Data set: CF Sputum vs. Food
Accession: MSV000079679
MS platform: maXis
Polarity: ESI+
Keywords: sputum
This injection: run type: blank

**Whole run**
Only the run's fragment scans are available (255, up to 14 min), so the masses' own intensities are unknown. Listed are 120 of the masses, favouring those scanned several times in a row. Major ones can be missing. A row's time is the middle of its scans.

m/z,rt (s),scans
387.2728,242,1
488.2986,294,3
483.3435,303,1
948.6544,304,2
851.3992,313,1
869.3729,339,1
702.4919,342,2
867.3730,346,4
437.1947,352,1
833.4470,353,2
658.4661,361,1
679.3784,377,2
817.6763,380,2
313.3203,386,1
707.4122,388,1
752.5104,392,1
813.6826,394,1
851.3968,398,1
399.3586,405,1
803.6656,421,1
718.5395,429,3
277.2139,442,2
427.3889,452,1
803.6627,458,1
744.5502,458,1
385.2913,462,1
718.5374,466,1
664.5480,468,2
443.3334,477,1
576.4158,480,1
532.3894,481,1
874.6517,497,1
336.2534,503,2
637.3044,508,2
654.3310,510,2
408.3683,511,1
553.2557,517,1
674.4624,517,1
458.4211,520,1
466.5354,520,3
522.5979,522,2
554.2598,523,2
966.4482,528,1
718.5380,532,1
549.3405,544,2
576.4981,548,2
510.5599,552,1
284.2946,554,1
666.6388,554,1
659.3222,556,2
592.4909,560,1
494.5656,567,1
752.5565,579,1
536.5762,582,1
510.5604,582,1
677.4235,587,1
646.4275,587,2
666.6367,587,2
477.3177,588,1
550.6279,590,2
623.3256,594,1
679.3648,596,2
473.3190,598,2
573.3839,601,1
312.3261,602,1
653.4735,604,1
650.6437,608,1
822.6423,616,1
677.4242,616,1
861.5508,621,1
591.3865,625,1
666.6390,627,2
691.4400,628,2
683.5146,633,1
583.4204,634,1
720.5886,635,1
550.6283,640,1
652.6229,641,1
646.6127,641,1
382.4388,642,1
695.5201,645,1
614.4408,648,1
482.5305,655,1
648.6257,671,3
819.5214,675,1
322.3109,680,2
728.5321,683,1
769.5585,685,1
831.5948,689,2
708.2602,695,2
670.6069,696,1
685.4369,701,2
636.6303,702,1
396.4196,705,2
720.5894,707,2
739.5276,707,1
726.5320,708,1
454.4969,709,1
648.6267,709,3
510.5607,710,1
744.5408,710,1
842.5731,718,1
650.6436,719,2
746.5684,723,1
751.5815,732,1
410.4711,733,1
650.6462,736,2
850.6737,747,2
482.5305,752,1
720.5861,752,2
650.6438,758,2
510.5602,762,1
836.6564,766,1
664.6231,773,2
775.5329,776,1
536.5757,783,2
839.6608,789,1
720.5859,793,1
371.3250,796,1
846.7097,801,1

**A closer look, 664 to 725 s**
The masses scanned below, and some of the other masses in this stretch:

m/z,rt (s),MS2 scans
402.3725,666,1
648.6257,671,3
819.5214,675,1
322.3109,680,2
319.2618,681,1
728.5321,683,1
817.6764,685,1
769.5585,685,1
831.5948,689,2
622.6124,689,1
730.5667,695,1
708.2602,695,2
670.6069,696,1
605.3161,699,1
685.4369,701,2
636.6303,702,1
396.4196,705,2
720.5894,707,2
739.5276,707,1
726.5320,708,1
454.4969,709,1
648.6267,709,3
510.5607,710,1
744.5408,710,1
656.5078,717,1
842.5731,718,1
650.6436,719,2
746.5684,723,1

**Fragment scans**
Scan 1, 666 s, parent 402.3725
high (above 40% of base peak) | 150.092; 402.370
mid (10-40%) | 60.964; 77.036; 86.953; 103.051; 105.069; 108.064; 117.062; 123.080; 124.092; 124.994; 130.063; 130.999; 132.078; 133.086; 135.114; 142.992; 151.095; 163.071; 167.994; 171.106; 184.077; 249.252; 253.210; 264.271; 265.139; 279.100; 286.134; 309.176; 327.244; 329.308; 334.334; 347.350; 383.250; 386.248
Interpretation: Fragments with one fitting formula: 150.092 C9H12NO+, 133.086 C6H13O3+. Often a marker: 133.086 (polyethylene glycol unit); isomers are possible.

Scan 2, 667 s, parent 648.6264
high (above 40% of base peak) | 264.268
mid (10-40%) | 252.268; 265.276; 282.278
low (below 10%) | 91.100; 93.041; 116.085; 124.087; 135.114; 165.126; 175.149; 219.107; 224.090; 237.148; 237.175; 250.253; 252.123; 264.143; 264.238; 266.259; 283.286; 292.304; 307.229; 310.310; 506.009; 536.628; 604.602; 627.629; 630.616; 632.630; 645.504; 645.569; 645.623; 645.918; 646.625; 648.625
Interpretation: Level 3: Cer 18:1;O2/24:1 | C42H81NO3 | [M+H]+.
Peak formulas, by exact mass:
648.625 precursor
604.602 C40H78NO2+ (loss of C2H4O)
310.310 C20H40NO+
307.229 C19H31O3+
282.278 C18H36NO+
264.268 C18H34N+
252.268 C17H34N+
250.253 C17H32N+
237.148 C14H21O3+
175.149 C13H19+

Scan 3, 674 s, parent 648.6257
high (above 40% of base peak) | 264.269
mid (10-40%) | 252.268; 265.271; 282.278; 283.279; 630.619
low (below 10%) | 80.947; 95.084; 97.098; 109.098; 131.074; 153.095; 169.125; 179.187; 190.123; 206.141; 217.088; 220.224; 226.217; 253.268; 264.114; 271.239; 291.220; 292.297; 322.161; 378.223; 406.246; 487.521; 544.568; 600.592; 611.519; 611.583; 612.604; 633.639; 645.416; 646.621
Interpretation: Cer 18:1;O2/24:1, C42H81NO3, [M+H]+; ceramide by its class-specific fragments.
Peak formulas, by exact mass:
630.619 C42H80NO2+ (loss of H2O)
282.278 C18H36NO+
264.269 C18H34N+
252.268 C17H34N+
226.217 C14H28NO+
190.123 C12H16NO+

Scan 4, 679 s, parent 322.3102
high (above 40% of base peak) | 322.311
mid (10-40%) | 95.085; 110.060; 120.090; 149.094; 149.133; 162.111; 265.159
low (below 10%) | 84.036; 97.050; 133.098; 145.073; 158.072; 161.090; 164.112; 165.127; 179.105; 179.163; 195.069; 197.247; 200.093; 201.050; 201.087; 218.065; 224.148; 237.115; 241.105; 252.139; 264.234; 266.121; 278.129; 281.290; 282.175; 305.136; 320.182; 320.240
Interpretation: Fragments with one fitting formula: 149.133 C11H17+, 95.085 C7H11+.

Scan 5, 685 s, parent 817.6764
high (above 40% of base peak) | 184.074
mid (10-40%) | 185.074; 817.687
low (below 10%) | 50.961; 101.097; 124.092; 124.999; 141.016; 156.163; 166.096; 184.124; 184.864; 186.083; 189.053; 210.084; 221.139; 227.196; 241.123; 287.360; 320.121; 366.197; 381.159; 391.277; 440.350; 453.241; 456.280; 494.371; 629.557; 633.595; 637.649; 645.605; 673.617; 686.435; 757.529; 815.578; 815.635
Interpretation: Tentative composition C46H94N2O7P+. Estimated probability 0.58.
Peak formulas, by exact mass:
817.687 precursor
637.649 C42H85O3+ (loss of C4H9N2O4P)
440.350 C22H51NO5P+
241.123 C16H17O2+
189.053 C4H14O6P+
124.999 C4HN2O3+
101.097 C6H13O+

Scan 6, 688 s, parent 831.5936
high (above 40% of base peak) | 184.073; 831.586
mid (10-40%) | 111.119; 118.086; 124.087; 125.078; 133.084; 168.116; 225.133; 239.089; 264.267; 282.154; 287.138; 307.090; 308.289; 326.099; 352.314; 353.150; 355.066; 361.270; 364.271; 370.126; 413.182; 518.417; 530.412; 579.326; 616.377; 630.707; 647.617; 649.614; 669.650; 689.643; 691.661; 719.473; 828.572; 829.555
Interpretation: Fragments with one fitting formula: 118.086 C5H12NO2+.

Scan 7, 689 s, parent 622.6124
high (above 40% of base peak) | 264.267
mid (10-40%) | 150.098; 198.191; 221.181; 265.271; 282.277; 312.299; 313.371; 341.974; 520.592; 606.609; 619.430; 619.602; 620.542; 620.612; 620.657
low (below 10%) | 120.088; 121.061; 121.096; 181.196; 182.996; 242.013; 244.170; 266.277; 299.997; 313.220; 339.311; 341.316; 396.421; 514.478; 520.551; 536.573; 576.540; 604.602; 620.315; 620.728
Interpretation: Tentative composition C40H80NO3+. Some main peaks are unassigned, so the spectrum may be mixed.

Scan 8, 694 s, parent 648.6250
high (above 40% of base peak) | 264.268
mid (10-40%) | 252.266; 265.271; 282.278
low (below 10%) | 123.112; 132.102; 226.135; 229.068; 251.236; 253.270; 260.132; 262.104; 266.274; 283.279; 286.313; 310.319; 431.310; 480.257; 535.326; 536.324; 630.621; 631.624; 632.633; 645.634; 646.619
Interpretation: A weak lead: Cer 42:2;O2, C42H81NO3, [M+H]+. Estimated probability 0.59.
Peak formulas, by exact mass:
630.621 C42H80NO2+ (loss of H2O)
282.278 C18H36NO+
264.268 C18H34N+

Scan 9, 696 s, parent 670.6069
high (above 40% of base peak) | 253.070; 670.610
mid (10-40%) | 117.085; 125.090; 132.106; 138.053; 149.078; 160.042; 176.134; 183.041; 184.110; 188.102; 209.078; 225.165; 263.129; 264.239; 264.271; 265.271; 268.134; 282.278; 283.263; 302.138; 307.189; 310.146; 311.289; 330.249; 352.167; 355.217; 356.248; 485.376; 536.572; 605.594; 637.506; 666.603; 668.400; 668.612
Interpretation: Tentative composition C42H81NNaO3+. Another ion of the same compound would help confirm this.

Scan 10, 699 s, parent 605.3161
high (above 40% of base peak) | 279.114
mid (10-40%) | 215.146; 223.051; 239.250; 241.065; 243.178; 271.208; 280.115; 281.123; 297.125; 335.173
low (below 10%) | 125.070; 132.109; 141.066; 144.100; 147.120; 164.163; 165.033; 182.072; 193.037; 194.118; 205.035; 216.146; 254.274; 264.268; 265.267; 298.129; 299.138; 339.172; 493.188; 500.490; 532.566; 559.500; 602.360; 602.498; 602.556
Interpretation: Tentatively Bis (2,4-di-tert-butylphenyl) pentaerythritol diphosphite, CC(C)(C)c1ccc(OP2OCC3(CO2)COP(Oc2ccc(C(C)(C)C)cc2C(C)(C)C)OC3)c(C(C)(C)C)c1 (C33H50O6P2, [M+H]+). Estimated probability 0.60. Likely class: Benzene and substituted derivatives.
Structure candidates for C33H50O6P2 [M+H]+, most likely first:
Bis (2,4-di-tert-butylphenyl) pentaerythritol diphosphite, CC(C)(C)c1ccc(OP2OCC3(CO2)COP(Oc2ccc(C(C)(C)C)cc2C(C)(C)C)OC3)c(C(C)(C)C)c1 (0.60)
CC(C)(C)c1ccc(C(C)(C)C)c(OP2OCC3(CO2)COP(Oc2cc(C(C)(C)C)ccc2C(C)(C)C)OC3)c1 (0.04)
not listed (0.36)
Peak formulas, by exact mass:
223.051 C4H17O6P2+

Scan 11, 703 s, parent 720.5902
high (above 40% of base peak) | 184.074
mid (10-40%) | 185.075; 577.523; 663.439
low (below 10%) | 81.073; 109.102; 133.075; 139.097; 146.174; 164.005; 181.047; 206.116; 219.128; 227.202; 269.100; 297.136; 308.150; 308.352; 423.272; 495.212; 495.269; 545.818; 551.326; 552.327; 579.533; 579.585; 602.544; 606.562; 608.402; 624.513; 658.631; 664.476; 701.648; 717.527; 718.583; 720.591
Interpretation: Level 3: PC O-32:0 | C40H82NO7P | [M+H]+.
Peak formulas, by exact mass:
720.591 precursor
624.513 C37H71NO4P+
606.562 C35H77NO4P+ (loss of C5H6O3)
579.533 C37H71O4+
577.523 C37H69O4+
109.102 C8H13+

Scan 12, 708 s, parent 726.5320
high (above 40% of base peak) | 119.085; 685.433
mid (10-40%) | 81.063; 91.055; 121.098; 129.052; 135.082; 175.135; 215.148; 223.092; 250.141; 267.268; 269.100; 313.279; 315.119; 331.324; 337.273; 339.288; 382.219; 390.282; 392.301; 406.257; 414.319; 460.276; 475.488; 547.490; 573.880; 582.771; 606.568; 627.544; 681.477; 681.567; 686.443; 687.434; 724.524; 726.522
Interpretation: Losses from the precursor: C2H7N to 681.477. Fragments with one fitting formula: 91.055 C7H7+.

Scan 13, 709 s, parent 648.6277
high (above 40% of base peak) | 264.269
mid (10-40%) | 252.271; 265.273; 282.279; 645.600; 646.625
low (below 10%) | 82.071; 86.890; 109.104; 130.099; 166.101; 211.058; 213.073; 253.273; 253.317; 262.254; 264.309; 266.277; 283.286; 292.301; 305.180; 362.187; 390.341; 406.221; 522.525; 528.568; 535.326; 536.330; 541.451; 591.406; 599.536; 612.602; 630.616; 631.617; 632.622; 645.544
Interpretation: Lipid: Cer 18:1;O2/24:1 (C42H81NO3, [M+H]+).
Peak formulas, by exact mass:
292.301 C20H38N+
282.279 C18H36NO+
264.269 C18H34N+
262.254 C18H32N+

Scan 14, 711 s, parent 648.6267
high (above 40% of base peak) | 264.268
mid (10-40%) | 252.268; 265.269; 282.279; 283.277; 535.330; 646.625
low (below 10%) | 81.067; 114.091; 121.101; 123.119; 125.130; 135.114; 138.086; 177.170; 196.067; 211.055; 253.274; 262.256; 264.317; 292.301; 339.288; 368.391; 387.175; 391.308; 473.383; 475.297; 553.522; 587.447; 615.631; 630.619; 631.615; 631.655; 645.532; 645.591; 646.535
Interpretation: The fragments point to ceramide: Cer 18:1;O2/24:1, C42H81NO3, [M+H]+.
Peak formulas, by exact mass:
630.619 C42H80NO2+ (loss of H2O)
292.301 C20H38N+
282.279 C18H36NO+
264.268 C18H34N+
252.268 C17H34N+
121.101 C9H13+
114.091 C6H12NO+

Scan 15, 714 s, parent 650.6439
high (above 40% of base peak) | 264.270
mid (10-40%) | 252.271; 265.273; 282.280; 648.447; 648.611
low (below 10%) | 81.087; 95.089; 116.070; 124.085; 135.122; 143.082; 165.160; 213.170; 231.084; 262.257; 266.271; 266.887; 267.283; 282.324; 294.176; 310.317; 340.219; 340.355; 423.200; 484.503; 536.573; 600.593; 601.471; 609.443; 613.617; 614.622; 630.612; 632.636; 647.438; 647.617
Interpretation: Cer 18:1;O2/24:0, C42H83NO3, [M+H]+; ceramide by its class-specific fragments. Double-bond positions are not determined.
Peak formulas, by exact mass:
632.636 C42H82NO2+ (loss of H2O)
614.622 C42H80NO+ (loss of 2 H2O)
282.280 C18H36NO+
264.270 C18H34N+
116.070 C5H10NO2+

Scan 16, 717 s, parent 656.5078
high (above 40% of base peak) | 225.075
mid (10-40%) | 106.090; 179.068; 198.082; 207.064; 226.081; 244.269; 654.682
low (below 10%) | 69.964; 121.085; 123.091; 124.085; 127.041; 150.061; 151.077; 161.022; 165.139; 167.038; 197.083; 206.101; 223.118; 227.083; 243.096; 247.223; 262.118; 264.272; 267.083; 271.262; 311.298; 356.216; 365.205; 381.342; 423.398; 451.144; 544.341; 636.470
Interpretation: Tentative composition C37H70NO8+. A better scan would help confirm this.

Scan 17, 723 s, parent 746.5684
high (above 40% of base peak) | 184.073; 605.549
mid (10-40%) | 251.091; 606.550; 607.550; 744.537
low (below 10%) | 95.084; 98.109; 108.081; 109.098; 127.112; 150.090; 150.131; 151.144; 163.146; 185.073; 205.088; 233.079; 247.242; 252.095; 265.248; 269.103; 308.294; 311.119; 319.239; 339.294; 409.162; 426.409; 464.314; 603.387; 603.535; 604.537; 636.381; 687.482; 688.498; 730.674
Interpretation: The ion is C41H81NO8P+. Estimated probability 1.00. Likely class: Glycerophospholipids.
Peak formulas, by exact mass:
605.549 C39H73O4+ (loss of C2H8NO4P)
603.535 C39H71O4+
464.314 C23H47NO6P+
308.294 C20H38NO+
251.091 C13H15O5+
247.242 C18H31+
233.079 C6H18O7P+
108.081 C7H10N+

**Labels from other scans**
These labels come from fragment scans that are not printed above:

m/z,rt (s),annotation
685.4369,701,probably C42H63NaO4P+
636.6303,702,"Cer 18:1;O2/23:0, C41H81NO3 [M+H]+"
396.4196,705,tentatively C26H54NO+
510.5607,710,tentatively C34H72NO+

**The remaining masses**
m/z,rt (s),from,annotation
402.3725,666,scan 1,unlabelled
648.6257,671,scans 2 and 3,"Cer 18:1;O2/24:1, C42H81NO3 [M+H]+"
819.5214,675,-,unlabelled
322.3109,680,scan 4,unlabelled
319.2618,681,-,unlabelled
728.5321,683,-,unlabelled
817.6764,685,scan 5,tentatively C46H94N2O7P+
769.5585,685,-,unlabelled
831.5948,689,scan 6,unlabelled
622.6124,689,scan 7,tentatively C40H80NO3+ (the spectrum may be mixed)
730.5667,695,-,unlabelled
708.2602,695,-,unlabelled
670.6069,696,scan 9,tentatively C42H81NNaO3+
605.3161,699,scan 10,"tentatively Bis (2,4-di-tert-butylphenyl) pentaerythritol diphosphite, C33H50O6P2 [M+H]+, usually a lab contaminant"
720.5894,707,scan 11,"PC O-32:0, C40H82NO7P [M+H]+"
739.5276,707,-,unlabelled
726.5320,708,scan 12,unlabelled
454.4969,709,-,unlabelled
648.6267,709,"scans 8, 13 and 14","Cer 18:1;O2/24:1, C42H81NO3 [M+H]+"
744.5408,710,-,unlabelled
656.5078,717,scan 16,tentatively C37H70NO8+
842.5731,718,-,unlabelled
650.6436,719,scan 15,"Cer 18:1;O2/24:0, C42H83NO3 [M+H]+"
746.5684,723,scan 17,C41H81NO8P+